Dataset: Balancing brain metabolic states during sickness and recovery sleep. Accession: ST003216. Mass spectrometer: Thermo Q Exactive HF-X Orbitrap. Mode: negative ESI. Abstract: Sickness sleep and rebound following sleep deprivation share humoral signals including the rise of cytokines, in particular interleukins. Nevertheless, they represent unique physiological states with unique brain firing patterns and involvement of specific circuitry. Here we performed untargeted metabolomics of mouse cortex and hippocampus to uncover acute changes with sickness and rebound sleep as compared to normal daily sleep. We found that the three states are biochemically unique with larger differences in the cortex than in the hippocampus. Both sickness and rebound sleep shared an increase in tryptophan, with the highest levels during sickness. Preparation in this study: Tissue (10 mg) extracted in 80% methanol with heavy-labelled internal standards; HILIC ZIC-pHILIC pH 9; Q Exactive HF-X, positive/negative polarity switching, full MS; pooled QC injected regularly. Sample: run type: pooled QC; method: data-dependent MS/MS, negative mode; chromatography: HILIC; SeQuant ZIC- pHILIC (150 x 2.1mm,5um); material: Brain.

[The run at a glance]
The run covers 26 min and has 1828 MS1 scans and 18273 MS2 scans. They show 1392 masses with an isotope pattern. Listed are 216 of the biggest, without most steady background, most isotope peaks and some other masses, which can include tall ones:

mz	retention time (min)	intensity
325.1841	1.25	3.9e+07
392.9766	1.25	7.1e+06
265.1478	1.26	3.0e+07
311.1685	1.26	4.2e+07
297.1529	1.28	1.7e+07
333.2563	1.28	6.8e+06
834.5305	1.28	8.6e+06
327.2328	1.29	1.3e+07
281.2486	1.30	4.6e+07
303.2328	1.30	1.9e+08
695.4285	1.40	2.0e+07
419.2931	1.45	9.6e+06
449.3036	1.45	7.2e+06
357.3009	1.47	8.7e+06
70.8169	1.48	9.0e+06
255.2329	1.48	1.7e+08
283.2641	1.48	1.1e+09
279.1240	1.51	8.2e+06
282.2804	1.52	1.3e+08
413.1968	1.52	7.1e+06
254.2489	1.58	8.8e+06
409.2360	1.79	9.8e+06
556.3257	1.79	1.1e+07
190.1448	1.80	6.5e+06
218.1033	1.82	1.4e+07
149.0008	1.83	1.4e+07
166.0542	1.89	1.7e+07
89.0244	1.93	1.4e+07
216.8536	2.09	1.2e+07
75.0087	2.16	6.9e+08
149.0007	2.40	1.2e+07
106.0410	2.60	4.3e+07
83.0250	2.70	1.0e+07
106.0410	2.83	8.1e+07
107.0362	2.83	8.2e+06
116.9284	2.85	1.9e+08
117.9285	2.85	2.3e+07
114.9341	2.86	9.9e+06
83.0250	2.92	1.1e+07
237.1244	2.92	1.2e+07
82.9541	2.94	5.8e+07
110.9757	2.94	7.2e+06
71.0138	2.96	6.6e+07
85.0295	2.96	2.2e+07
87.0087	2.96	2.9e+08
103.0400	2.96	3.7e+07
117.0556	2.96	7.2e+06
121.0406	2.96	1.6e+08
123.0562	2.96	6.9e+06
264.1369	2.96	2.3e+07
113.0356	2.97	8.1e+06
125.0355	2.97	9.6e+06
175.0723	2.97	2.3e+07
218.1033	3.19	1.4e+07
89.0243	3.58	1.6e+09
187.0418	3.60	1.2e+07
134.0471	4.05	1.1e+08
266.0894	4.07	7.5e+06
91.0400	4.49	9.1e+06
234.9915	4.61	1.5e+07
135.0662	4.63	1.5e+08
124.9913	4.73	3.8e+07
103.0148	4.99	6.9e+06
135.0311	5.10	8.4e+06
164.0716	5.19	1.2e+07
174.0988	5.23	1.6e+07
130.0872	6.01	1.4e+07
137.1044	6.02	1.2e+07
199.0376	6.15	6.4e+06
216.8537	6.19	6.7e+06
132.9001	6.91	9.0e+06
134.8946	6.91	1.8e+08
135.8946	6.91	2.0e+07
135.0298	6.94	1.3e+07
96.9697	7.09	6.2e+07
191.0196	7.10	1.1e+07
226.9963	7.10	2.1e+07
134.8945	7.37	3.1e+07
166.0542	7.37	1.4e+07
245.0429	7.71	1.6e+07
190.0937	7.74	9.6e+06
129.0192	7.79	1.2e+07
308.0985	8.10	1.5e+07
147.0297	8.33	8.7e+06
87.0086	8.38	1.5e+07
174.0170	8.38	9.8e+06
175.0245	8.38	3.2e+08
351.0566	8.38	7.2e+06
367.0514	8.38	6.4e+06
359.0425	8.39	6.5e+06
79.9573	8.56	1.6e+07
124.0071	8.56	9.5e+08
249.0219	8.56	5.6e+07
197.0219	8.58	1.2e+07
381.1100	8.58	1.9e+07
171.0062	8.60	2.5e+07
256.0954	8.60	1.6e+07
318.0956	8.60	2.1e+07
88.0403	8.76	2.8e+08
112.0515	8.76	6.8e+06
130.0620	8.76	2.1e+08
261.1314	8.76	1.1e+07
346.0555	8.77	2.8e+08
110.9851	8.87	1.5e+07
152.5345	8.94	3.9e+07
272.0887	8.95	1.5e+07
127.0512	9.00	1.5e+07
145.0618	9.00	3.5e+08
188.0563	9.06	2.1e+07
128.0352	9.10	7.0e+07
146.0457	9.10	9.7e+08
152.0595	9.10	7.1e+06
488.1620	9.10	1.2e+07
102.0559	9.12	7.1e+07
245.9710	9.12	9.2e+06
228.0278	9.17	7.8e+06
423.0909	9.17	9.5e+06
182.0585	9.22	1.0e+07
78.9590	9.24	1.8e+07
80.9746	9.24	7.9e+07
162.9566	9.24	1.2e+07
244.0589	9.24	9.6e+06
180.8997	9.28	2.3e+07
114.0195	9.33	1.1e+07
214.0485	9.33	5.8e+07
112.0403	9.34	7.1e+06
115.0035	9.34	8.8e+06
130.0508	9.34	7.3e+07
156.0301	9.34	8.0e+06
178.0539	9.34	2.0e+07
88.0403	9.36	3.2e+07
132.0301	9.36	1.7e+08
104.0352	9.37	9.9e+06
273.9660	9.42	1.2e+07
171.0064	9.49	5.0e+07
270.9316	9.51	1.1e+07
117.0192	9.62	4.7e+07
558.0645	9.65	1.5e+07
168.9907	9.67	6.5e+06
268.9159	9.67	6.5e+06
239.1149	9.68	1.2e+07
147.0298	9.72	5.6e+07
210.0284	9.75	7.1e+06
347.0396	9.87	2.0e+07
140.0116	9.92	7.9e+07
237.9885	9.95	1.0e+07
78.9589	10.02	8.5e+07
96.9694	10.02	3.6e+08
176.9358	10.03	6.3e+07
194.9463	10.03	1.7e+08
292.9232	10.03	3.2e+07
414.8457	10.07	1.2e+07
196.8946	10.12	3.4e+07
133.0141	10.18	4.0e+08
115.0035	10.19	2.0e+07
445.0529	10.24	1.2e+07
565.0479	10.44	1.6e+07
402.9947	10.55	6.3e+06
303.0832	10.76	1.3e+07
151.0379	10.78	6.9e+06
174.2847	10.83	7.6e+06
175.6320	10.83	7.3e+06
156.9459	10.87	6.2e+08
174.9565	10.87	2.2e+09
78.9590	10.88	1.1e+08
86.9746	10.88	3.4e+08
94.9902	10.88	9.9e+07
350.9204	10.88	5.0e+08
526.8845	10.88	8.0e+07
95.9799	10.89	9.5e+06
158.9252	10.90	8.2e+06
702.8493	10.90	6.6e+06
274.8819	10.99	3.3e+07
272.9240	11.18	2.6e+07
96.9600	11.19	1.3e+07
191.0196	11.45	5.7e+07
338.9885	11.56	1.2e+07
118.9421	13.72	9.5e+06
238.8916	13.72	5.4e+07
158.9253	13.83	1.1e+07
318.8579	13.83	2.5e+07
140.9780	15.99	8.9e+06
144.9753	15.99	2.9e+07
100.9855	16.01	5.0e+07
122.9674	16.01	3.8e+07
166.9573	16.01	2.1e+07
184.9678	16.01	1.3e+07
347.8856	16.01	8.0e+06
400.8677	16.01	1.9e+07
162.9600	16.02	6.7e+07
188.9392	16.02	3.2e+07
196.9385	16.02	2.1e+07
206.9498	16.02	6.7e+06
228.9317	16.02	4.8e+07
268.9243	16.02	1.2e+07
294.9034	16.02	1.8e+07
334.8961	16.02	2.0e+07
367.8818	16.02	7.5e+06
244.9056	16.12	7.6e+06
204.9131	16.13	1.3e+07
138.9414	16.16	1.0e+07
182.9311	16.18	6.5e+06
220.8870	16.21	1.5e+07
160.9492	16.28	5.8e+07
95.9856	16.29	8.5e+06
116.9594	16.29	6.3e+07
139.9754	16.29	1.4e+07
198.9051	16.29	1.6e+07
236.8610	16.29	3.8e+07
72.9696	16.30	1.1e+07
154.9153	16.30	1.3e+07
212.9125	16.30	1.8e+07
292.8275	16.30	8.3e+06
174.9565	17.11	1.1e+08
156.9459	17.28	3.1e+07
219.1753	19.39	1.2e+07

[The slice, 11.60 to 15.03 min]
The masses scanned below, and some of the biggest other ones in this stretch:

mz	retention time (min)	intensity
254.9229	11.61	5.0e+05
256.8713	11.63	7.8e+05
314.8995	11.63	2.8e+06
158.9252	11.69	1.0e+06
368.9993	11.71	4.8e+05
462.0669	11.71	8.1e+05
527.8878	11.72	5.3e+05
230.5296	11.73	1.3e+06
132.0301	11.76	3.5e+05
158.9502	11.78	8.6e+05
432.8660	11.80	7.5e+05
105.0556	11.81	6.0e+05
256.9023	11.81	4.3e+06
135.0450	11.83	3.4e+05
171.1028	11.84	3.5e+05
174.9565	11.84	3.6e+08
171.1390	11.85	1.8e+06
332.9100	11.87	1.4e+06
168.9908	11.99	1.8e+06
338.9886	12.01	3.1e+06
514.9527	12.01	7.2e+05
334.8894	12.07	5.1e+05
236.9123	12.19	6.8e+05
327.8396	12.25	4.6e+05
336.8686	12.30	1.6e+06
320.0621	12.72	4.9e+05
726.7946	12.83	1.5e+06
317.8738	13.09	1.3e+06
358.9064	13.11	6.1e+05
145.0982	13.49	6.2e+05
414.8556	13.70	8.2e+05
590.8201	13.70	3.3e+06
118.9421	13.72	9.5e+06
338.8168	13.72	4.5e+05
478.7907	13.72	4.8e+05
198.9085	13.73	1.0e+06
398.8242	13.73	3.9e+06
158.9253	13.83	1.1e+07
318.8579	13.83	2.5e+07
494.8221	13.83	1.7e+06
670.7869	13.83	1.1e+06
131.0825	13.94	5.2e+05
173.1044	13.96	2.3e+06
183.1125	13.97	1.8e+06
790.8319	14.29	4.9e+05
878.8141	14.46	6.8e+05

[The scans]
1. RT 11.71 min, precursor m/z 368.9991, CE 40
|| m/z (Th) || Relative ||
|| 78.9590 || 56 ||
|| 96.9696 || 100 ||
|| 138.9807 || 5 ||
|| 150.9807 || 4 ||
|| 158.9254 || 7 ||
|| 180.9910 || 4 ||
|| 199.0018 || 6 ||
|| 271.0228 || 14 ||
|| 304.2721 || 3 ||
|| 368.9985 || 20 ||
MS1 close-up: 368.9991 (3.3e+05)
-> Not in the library, but it fragments like Fructose 1,6-biphosphate (O=C(C(O)COP(=O)(O)O)C(O)C(O)COP(=O)(O)O) offset by +30.0106 = +CH2O. Formula C7H16O13P2, [M-H]-.
Fragment ions: 368.9985 = precursor; 271.0228 = C7H12O9P- (loss of H3PO4); 199.0018 = C4H8O7P-; 180.9910 = C4H6O6P-; 150.9807 = C3H4O5P-; 138.9807 = C2H4O5P-; 96.9696 = H2O4P-; 78.9590 = O3P-

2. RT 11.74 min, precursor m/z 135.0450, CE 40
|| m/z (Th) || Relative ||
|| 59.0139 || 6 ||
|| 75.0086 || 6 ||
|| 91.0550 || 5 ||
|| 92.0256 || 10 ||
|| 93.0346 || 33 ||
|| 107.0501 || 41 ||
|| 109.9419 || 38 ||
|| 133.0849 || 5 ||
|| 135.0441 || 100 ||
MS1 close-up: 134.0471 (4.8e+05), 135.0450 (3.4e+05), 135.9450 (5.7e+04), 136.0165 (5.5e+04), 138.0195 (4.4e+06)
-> Likely formula C8H8O2 ([M-H]-, ion C8H7O2-). (p = 0.98).
Fragment ions: 135.0441 = precursor; 107.0501 = C7H7O- (loss of CO); 93.0346 = C6H5O- (loss of C2H2O); 91.0550 = C7H7- (loss of CO2); 59.0139 = C2H3O2- (loss of C6H4)
Structure candidates for C8H8O2 [M-H]-, most likely first: Phenylacetic acid, O=C(O)Cc1ccccc1, p=14%; 2-Hydroxyacetophenone, O=C(CO)c1ccccc1, p=14%; 2'-Hydroxyacetophenone, CC(=O)c1ccccc1O, p=6%; 3-Hydroxyacetophenone, CC(=O)c1cccc(O)c1, p=4%; Methyl benzoate, COC(=O)c1ccccc1, p=3%; something else, p=59%

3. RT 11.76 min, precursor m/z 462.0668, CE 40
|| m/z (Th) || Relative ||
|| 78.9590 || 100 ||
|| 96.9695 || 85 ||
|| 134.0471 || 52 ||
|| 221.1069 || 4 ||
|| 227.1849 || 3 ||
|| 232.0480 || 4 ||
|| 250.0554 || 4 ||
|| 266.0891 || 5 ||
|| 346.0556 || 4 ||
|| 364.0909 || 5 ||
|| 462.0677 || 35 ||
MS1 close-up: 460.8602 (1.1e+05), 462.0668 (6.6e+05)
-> N(6)-(1,2-dicarboxyethyl)-AMP, O=C(O)CC(Nc1ncnc2c1ncn2C1OC(COP(=O)(O)O)C(O)C1O)C(=O)O; C14H18N5O11P, [M-H]-. No standard was run. (p = 0.93). Class: Purine nucleotides.
Fragment ions: 462.0677 = precursor; 346.0556 = C10H13N5O7P-; 266.0891 = C10H12N5O4-; 134.0471 = C5H4N5- deprotonated adenine; 96.9695 = H2O4P- dihydrogen phosphate; 78.9590 = O3P- metaphosphate
Structure candidates for C14H18N5O11P [M-H]-, most likely first: N(6)-(1,2-dicarboxyethyl)-AMP, O=C(O)CC(Nc1ncnc2c1ncn2C1OC(COP(=O)(O)O)C(O)C1O)C(=O)O, p=93%; something else, p=7%

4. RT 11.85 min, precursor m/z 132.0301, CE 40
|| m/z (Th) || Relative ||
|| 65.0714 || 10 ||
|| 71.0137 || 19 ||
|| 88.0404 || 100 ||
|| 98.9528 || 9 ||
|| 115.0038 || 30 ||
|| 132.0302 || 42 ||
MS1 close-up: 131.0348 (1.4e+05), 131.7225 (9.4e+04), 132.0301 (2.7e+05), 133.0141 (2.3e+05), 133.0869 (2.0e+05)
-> [M-H]- of C4H7NO4; probably Aspartic acid, NC(CC(=O)O)C(=O)O or a near isomer. (p = 0.87).
Fragment ions: 132.0302 = precursor; 115.0038 = C4H3O4- (loss of NH3); 88.0404 = C3H6NO2- (loss of CO2); 71.0137 = C3H3O2- (loss of CH3NO2)
Structure candidates for C4H7NO4 [M-H]-, most likely first: Aspartic acid, NC(CC(=O)O)C(=O)O, p=48%; something else, p=52%

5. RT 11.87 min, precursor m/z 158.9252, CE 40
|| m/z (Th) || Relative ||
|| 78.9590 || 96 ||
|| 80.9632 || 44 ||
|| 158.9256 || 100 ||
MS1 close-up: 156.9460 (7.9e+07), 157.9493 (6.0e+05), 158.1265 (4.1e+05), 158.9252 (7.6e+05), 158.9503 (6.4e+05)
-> Reads as inorganic or metal-containing ion. (p = 0.80)

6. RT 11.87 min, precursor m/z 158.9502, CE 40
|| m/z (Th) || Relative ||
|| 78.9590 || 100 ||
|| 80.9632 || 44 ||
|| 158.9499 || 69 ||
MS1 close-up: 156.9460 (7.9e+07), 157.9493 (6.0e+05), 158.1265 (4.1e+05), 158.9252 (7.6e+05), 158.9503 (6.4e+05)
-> Reads as inorganic or metal-containing ion. (p = 0.80) The spectrum may be mixed.

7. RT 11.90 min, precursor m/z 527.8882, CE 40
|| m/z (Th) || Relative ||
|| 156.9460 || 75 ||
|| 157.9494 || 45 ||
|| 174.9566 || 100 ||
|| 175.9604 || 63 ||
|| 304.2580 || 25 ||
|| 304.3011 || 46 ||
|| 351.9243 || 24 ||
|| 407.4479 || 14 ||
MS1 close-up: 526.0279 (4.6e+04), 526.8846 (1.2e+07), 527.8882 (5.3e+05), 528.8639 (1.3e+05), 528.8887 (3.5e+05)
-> Reads as inorganic or metal-containing ion. (p = 0.80)

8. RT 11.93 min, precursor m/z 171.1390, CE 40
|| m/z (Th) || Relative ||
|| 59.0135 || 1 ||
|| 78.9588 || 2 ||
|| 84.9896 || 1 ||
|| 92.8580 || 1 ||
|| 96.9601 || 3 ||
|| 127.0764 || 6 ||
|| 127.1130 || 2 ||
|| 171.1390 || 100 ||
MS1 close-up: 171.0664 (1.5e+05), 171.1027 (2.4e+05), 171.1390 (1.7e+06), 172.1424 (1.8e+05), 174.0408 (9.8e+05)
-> Likely formula C10H20O2 ([M-H]-, ion C10H19O2-). (p = 0.99).
Fragment ions: 171.1390 = precursor; 127.1130 = C8H15O- (loss of C2H4O); 127.0764 = C7H11O2- (loss of C3H8); 59.0135 = C2H3O2-

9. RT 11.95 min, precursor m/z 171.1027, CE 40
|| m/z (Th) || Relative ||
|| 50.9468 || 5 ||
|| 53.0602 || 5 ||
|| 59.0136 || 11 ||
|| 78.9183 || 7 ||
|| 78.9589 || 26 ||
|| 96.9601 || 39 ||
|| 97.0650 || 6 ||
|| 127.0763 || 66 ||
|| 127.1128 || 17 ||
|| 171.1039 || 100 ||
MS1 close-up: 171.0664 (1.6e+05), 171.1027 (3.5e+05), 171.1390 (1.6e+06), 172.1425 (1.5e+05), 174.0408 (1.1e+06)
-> The ion is C9H15O3-. (p = 0.99).
Fragment ions: 171.1039 = precursor; 127.1128 = C8H15O- (loss of CO2); 127.0763 = C7H11O2- (loss of C2H4O); 97.0650 = C6H9O- (loss of C3H6O2); 59.0136 = C2H3O2-

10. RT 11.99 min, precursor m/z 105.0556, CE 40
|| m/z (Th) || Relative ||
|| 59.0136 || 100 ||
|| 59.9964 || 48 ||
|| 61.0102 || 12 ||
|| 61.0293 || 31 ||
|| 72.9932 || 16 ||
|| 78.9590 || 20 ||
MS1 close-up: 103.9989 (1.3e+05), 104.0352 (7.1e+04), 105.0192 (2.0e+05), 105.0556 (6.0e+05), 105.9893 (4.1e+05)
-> Tentatively Diethylene glycol, OCCOCCO or a related isomer (C4H10O3, [M-H]-). (p = 0.51).
Fragment ions: 61.0293 = C2H5O2- (loss of C2H4O); 59.0136 = C2H3O2- (loss of C2H6O)
Structure candidates for C4H10O3 [M-H]-, most likely first: Diethylene glycol, OCCOCCO, p=49%; something else, p=51%

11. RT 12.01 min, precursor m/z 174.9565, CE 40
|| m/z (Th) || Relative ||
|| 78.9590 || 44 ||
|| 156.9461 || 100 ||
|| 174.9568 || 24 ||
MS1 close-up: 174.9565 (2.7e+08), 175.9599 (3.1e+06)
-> [M-H]- of CH6O6P2, probably Medronic acid, O=P(O)(O)CP(=O)(O)O. (p = 0.81).
Fragment ions: 174.9568 = precursor; 156.9461 = CH3O5P2- (loss of H2O); 78.9590 = O3P- metaphosphate
Structure candidates for CH6O6P2 [M-H]-, most likely first: Medronic acid, O=P(O)(O)CP(=O)(O)O, p=81%; something else, p=19%

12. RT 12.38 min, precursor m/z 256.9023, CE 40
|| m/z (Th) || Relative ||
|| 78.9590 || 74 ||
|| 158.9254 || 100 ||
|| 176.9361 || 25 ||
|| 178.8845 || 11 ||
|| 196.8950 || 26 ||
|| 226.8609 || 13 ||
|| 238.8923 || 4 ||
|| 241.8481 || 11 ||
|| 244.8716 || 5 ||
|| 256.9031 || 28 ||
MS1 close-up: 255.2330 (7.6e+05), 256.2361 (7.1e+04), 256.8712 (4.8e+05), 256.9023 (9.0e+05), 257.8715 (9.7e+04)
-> Reads as inorganic or metal-containing ion. (p = 0.80)

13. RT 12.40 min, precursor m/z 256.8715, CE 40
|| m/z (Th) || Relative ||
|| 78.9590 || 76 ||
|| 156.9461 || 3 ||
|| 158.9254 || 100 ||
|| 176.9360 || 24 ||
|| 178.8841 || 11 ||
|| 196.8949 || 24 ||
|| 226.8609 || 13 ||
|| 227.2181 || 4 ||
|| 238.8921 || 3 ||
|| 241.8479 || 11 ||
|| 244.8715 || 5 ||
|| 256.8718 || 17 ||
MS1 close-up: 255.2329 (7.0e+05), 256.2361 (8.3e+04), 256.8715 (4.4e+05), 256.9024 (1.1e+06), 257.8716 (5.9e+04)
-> Reads as inorganic or metal-containing ion. (p = 0.80) The spectrum may be mixed.

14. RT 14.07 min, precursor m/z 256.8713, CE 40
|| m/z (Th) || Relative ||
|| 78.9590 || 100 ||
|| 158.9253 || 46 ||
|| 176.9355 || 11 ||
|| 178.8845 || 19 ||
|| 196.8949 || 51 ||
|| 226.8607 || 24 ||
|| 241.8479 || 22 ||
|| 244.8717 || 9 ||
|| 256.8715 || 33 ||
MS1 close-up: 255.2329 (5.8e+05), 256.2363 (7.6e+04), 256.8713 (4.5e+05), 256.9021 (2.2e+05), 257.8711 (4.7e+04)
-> Reads as inorganic or metal-containing ion. (p = 0.80)

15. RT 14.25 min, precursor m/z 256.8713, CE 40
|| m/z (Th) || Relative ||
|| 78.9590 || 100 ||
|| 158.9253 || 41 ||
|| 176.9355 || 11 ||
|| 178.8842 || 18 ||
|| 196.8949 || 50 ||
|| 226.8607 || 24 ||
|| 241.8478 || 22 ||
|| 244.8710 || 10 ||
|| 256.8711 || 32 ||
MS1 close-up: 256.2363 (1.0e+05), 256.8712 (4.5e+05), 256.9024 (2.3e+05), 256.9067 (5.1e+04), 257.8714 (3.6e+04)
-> Reads as inorganic or metal-containing ion. (p = 0.80)

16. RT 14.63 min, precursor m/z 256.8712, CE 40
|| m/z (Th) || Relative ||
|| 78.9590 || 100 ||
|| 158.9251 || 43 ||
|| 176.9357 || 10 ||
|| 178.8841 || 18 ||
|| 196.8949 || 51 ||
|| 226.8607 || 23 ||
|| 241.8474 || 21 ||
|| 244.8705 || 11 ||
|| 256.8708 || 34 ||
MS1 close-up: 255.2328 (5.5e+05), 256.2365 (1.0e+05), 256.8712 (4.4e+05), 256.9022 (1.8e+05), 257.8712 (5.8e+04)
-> Reads as inorganic or metal-containing ion. (p = 0.80)

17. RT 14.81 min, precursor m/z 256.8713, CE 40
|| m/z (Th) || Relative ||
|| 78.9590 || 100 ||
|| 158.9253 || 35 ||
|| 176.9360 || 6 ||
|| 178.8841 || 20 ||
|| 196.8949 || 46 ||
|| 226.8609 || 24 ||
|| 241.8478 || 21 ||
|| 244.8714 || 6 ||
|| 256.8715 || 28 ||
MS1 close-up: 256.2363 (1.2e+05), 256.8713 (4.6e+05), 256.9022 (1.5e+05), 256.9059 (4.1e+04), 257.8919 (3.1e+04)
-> Reads as inorganic or metal-containing ion. (p = 0.80)

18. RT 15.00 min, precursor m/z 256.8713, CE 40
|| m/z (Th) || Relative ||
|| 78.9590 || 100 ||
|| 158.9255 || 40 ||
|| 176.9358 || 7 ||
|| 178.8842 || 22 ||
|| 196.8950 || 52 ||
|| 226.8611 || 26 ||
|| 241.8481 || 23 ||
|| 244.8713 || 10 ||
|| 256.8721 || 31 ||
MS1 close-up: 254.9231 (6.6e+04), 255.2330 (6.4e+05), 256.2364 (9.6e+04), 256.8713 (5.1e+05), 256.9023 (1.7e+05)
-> Reads as inorganic or metal-containing ion. (p = 0.80)

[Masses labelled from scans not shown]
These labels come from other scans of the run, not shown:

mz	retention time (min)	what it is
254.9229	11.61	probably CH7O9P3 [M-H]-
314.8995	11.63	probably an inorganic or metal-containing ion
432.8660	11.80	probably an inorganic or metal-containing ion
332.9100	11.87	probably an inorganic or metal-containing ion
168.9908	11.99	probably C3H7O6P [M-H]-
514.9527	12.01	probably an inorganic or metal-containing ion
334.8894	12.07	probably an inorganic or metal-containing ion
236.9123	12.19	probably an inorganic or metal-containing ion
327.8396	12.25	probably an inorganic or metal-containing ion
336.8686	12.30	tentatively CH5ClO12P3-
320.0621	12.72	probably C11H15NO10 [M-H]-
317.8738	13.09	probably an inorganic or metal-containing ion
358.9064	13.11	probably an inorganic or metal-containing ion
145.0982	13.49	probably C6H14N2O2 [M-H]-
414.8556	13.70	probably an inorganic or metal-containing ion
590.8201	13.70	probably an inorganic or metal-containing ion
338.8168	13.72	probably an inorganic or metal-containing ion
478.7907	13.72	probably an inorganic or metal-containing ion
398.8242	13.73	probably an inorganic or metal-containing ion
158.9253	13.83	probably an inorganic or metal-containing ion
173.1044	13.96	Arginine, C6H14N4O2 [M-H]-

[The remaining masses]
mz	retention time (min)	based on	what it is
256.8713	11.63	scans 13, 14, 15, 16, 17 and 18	probably an inorganic or metal-containing ion
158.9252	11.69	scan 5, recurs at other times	probably an inorganic or metal-containing ion (perhaps background, or a peak's tail)
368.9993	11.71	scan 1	probably C7H16O13P2 [M-H]-
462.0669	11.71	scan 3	N(6)-(1,2-dicarboxyethyl)-AMP, C14H18N5O11P [M-H]-
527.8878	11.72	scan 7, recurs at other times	probably an inorganic or metal-containing ion (perhaps background, or a peak's tail)
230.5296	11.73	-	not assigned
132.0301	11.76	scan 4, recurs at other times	likely Aspartic acid or an isomer, C4H7NO4 [M-H]- (perhaps background, or a peak's tail)
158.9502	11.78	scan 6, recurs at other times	probably an inorganic or metal-containing ion (perhaps background, or a peak's tail)
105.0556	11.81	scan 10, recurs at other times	tentatively Diethylene glycol or an isomer, C4H10O3 [M-H]-, usually a lab contaminant (perhaps background, or a peak's tail)
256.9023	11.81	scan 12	probably an inorganic or metal-containing ion
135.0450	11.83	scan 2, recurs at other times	probably C8H8O2 [M-H]- (perhaps background, or a peak's tail)
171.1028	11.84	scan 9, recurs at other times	C9H15O3- (perhaps background, or a peak's tail)
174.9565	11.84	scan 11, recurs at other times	likely Medronic acid, CH6O6P2 [M-H]- (perhaps background, or a peak's tail)
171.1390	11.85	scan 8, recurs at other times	probably C10H20O2 [M-H]- (perhaps background, or a peak's tail)
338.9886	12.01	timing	probably [2M-H]- of the molecule that gives 168.9908 (C3H7O6P)
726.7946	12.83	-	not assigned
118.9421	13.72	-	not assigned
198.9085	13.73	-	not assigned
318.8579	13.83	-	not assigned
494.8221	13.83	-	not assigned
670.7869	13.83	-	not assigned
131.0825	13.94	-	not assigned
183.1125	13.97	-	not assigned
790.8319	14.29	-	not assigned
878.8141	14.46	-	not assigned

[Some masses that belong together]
- At 11.99 min, 2 masses probably come from one molecule, C3H7O6P: 168.9908 [M-H]- and 338.9886 [2M-H]-.